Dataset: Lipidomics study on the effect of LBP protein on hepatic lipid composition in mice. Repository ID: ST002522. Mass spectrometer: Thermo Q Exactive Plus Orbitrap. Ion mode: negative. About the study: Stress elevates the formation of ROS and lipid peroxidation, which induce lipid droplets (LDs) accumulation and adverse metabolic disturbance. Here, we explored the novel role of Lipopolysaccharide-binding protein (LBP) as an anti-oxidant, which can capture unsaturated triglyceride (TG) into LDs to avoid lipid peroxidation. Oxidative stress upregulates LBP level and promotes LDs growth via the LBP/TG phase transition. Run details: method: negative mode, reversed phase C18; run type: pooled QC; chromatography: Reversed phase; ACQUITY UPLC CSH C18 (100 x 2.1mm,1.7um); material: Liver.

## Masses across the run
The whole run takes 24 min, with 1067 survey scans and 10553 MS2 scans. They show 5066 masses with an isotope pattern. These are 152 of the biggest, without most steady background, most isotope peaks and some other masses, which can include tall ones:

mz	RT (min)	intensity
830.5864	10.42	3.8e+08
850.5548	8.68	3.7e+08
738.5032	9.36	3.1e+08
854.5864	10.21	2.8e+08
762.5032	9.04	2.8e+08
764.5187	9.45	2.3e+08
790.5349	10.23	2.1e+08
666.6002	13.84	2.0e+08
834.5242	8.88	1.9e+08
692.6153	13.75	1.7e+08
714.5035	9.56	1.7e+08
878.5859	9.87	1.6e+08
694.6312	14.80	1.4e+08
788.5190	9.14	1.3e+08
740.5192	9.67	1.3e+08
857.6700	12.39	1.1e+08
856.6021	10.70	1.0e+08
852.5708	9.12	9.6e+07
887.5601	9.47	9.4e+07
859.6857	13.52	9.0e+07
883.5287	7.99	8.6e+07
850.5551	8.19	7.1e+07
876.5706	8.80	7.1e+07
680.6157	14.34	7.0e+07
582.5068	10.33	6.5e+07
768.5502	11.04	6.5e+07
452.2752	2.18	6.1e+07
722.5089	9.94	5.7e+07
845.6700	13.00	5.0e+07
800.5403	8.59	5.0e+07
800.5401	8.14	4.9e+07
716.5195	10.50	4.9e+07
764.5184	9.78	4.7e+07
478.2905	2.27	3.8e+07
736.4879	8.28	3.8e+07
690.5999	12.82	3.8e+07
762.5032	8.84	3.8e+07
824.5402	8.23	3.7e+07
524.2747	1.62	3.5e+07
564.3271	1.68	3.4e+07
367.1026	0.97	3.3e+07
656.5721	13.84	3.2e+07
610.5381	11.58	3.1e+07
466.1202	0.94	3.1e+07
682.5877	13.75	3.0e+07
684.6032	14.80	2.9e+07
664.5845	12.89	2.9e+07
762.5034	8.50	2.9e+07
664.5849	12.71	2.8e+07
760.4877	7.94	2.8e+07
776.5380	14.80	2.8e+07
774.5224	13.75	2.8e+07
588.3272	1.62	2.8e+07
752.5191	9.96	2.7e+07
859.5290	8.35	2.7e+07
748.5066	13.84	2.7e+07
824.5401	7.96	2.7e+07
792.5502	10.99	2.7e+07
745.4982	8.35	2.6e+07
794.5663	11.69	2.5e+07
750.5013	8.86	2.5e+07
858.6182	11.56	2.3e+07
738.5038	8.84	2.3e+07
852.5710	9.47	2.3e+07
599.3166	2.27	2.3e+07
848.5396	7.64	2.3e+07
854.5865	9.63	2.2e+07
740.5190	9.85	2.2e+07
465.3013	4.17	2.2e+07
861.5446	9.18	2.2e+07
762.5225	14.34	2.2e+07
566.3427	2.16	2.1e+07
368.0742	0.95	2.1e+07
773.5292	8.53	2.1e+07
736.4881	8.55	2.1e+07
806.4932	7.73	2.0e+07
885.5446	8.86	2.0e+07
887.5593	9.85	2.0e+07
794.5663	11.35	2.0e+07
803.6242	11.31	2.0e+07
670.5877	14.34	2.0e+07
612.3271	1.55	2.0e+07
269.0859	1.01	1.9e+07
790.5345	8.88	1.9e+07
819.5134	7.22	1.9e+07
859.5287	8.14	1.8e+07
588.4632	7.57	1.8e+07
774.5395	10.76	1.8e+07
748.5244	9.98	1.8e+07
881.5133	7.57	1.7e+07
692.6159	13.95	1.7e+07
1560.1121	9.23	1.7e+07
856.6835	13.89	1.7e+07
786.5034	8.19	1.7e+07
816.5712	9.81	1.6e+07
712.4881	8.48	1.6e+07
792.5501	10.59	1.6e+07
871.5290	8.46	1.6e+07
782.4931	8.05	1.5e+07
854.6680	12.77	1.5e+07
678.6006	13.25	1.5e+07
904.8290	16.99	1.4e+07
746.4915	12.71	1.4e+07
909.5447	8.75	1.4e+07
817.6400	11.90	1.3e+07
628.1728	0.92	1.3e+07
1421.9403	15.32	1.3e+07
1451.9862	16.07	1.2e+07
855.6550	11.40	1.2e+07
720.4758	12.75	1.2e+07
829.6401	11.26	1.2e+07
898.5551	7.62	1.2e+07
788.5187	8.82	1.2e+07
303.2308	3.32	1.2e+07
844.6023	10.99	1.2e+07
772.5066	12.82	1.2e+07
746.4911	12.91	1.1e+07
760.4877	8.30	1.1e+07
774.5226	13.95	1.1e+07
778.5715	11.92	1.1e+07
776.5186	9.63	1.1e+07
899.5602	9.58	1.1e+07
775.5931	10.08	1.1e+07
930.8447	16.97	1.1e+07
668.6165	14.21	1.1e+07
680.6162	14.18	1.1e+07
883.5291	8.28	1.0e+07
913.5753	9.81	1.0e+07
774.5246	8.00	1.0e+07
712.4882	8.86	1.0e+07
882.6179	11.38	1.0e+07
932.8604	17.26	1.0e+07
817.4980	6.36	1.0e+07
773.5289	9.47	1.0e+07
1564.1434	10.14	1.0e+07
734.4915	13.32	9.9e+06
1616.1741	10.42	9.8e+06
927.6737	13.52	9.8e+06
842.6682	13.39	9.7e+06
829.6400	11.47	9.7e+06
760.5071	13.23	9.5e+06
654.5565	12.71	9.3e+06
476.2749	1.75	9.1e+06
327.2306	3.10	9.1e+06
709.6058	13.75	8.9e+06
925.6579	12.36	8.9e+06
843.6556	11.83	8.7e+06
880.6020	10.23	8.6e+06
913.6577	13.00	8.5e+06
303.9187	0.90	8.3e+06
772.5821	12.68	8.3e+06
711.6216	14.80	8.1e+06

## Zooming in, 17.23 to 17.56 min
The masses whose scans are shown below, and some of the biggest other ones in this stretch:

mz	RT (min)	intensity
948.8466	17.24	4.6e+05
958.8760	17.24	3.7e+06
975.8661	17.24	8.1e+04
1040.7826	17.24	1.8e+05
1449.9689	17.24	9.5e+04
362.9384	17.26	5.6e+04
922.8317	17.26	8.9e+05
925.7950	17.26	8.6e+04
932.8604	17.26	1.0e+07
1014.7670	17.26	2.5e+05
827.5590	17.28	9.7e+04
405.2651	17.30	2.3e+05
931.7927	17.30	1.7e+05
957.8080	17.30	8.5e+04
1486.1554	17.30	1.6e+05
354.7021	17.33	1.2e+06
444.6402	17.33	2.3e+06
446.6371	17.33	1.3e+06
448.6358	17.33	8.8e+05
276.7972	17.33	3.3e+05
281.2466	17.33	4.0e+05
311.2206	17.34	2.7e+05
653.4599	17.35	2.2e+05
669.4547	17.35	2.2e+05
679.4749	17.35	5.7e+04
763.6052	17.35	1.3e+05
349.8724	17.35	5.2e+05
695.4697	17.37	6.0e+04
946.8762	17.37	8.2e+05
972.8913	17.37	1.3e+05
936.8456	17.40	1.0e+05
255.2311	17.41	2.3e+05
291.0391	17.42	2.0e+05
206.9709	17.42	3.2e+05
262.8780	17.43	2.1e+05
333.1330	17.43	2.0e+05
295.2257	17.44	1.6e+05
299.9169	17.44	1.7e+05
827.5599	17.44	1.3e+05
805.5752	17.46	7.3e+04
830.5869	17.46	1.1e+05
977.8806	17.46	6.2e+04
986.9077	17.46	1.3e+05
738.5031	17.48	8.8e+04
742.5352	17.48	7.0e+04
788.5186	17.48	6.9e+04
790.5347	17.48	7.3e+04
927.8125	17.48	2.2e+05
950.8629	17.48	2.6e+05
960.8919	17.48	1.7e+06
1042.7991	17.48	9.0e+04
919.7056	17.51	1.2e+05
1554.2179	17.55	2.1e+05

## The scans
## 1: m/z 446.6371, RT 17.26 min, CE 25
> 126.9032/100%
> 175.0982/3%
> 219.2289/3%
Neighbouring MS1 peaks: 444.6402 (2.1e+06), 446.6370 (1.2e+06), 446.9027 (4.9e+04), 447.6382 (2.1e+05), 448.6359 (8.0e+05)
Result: Reads as inorganic or metal-containing ion.

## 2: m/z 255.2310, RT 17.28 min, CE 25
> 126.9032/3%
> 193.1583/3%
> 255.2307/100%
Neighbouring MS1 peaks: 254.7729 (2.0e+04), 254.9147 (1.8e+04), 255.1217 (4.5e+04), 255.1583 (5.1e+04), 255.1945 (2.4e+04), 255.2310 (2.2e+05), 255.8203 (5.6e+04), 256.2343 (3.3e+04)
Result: Ion formula probably C16H31O2-. This scan alone may not settle the call.

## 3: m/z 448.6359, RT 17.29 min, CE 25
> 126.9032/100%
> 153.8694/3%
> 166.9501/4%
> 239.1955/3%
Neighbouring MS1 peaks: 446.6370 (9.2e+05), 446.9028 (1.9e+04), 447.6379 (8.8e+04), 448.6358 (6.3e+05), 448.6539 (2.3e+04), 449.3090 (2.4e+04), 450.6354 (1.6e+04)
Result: Reads as inorganic or metal-containing ion.

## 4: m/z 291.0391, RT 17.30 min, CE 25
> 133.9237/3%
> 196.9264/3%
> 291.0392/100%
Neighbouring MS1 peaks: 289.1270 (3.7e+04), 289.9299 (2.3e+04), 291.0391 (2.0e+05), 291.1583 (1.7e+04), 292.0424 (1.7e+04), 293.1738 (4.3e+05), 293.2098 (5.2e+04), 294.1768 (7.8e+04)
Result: Reads as inorganic or metal-containing ion. This scan alone may not settle the call.

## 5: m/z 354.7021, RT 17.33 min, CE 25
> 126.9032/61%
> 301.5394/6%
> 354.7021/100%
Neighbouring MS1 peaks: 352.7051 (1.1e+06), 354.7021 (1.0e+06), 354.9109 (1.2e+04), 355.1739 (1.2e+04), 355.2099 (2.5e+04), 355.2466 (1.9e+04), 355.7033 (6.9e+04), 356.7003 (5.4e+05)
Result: Reads as inorganic or metal-containing ion. This scan alone may not settle the call.

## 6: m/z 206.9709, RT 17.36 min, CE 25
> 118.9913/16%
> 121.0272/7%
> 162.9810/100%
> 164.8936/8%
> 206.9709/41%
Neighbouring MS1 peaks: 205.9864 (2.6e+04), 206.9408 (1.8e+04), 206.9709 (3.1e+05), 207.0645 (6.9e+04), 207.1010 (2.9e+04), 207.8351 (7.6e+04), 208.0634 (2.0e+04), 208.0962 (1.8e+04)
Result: Reads as inorganic or metal-containing ion. This scan alone may not settle the call.

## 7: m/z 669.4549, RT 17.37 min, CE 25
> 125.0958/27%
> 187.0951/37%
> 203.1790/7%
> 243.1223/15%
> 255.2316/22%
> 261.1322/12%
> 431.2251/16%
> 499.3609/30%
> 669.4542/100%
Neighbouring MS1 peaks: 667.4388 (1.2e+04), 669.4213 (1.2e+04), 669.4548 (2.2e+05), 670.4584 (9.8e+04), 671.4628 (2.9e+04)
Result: The ion is C37H65O10-.
Peak assignments:
669.4542 C37H65O10- (precursor)
499.3609 C28H51O7- loss of C9H14O3
431.2251 C21H35O9-
261.1322 C12H21O6-
255.2316 C16H31O2-
243.1223 C12H19O5-
203.1790 C15H23-
125.0958 C8H13O-

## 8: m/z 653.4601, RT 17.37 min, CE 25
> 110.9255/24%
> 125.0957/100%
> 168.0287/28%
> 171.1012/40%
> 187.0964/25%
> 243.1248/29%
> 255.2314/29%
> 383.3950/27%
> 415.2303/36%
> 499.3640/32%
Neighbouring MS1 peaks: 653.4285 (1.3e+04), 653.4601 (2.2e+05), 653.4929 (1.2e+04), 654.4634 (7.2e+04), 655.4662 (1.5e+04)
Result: Ion formula probably C37H65O9-.
Peak assignments:
415.2303 C21H35O8-
255.2314 C16H31O2-
187.0964 C9H15O4-
171.1012 C9H15O3-
125.0957 C8H13O-

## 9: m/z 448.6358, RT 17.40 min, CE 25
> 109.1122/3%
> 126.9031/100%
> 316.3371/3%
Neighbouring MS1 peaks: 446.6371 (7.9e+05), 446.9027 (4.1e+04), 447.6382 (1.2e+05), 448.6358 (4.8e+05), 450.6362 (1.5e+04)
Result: Reads as inorganic or metal-containing ion.

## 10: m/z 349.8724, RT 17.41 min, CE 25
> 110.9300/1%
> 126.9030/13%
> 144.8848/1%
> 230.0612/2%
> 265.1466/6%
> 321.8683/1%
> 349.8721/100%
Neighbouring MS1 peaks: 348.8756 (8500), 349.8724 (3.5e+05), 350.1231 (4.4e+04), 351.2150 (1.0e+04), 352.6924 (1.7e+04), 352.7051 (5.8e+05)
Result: Reads as inorganic or metal-containing ion. This scan alone may not settle the call.

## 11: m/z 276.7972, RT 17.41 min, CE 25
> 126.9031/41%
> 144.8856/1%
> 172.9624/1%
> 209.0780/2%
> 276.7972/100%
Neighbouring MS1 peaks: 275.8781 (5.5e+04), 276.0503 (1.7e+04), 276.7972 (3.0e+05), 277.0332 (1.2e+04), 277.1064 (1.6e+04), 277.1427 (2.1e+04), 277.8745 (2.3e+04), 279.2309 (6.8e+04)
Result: Reads as inorganic or metal-containing ion.

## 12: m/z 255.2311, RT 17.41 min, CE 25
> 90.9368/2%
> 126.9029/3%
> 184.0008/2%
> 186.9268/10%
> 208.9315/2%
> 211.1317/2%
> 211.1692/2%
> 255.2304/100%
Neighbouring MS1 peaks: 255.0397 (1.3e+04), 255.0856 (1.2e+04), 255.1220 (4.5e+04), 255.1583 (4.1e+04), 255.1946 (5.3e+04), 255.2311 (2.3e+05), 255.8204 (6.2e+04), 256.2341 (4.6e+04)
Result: Ion formula probably C16H31O2-. This scan alone may not settle the call.

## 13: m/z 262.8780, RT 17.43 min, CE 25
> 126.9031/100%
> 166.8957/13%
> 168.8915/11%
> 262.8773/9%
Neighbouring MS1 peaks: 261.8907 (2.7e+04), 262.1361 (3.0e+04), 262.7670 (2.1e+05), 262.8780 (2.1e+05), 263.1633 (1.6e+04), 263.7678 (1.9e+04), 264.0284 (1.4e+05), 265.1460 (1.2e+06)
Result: Reads as inorganic or metal-containing ion. The spectrum may be mixed.

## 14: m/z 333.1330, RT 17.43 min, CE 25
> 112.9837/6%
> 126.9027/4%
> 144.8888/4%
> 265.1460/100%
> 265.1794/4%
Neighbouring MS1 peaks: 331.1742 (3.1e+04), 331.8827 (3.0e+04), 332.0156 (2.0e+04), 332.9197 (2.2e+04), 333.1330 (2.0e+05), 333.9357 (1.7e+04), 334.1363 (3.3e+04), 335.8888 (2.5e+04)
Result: [M-H+HCOONa]- of C12H26O4S; a weak lead is Dodecyl sulfate, CCCCCCCCCCCCOS(=O)(=O)O or something close to it. Another ion of the same compound would help confirm this.
Peak assignments:
265.1460 C12H25O4S- loss of CHNaO2

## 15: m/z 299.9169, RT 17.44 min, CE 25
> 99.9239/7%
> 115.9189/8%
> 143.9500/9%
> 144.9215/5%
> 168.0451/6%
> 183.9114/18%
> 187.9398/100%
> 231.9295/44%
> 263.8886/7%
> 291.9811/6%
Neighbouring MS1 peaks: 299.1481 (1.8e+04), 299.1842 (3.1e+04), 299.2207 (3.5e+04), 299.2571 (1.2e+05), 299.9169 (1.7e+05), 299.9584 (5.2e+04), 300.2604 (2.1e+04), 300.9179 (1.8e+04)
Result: Reads as inorganic or metal-containing ion.

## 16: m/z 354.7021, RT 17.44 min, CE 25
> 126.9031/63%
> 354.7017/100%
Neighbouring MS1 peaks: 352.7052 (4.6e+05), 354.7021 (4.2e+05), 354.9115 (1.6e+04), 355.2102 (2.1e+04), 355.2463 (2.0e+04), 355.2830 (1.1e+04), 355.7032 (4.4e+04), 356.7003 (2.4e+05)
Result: Reads as inorganic or metal-containing ion. This scan alone may not settle the call.

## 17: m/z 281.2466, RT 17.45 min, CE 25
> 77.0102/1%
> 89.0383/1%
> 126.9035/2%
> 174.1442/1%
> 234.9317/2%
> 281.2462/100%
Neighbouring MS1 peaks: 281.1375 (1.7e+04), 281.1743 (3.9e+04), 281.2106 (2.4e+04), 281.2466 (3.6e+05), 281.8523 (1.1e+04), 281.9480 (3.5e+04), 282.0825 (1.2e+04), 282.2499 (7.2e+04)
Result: Ion formula probably C18H33O2-. Possibly formed in the source.

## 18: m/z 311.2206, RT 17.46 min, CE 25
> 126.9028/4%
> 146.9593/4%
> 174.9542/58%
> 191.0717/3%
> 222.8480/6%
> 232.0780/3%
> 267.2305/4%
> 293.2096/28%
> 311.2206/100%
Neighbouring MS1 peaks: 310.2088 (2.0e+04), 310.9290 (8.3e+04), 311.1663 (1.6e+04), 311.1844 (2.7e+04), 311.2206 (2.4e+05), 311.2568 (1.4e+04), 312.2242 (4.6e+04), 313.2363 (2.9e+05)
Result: Ion formula probably C18H31O4-.

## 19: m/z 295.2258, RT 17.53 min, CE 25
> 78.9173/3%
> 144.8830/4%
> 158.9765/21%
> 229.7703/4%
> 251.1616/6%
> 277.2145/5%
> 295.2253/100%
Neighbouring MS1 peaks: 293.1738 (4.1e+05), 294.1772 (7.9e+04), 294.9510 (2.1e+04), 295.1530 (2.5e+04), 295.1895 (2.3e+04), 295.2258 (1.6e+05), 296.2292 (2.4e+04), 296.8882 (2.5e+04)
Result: Ion formula probably C18H31O3-. This scan alone may not settle the call.

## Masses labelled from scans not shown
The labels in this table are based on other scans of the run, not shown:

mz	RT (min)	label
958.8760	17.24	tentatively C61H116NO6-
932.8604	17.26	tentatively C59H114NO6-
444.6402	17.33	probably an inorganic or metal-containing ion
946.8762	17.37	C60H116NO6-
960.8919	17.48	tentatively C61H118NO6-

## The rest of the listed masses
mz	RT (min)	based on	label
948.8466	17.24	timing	probably [M+Cl]- of the molecule that gives 958.8760 (tentatively C60H115NO4)
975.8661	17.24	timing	probably [M+NO3]- of the molecule that gives 958.8760 (tentatively C60H115NO4)
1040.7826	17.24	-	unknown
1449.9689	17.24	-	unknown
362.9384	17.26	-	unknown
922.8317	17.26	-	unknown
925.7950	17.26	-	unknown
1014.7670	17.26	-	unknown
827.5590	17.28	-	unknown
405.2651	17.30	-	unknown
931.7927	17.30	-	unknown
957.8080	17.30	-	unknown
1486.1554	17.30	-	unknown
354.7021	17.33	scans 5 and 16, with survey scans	probably an isotope peak of 352.7051
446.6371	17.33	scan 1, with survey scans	probably an isotope peak of 444.6402
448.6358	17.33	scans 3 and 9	probably an inorganic or metal-containing ion
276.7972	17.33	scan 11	probably an inorganic or metal-containing ion
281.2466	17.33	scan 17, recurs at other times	tentatively C18H33O2- (perhaps background, or a peak's tail)
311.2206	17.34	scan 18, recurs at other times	tentatively C18H31O4- (perhaps background, or a peak's tail)
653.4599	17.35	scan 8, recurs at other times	tentatively C37H65O9- (perhaps background, or a peak's tail)
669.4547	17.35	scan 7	C37H65O10-
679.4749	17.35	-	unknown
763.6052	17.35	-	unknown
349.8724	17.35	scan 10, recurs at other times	probably an inorganic or metal-containing ion (perhaps background, or a peak's tail)
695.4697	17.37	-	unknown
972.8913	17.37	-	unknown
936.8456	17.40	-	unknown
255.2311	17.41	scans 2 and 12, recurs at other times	tentatively C16H31O2- (perhaps background, or a peak's tail)
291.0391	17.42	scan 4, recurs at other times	probably an inorganic or metal-containing ion (perhaps background, or a peak's tail)
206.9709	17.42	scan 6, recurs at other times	probably an inorganic or metal-containing ion (perhaps background, or a peak's tail)
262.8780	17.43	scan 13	probably an inorganic or metal-containing ion
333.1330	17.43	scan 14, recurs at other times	tentatively Dodecyl sulfate or an isomer, C12H26O4S [M-H+HCOONa]-, usually a lab contaminant (perhaps background, or a peak's tail)
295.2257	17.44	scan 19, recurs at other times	tentatively C18H31O3- (perhaps background, or a peak's tail)
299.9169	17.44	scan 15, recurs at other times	probably an inorganic or metal-containing ion (perhaps background, or a peak's tail)
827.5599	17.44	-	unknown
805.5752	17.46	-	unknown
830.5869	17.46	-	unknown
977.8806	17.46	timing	probably [M+NO3]- of the molecule that gives 960.8919 (tentatively C60H117NO4)
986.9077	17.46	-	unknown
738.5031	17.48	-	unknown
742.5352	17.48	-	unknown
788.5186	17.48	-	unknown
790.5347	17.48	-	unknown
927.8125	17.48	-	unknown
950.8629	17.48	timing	probably [M+Cl]- of the molecule that gives 960.8919 (tentatively C60H117NO4)
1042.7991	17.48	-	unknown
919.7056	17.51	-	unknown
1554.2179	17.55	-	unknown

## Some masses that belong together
- At 17.24 min, 3 masses probably come from one molecule, C60H115NO4: 958.8760 [M+HCOO]-, 948.8466 [M+Cl]- and 975.8661 [M+NO3]-.
- At 17.48 min, 3 masses probably come from one molecule, C60H117NO4: 960.8919 [M+HCOO]-, 950.8629 [M+Cl]- and 977.8806 [M+NO3]-.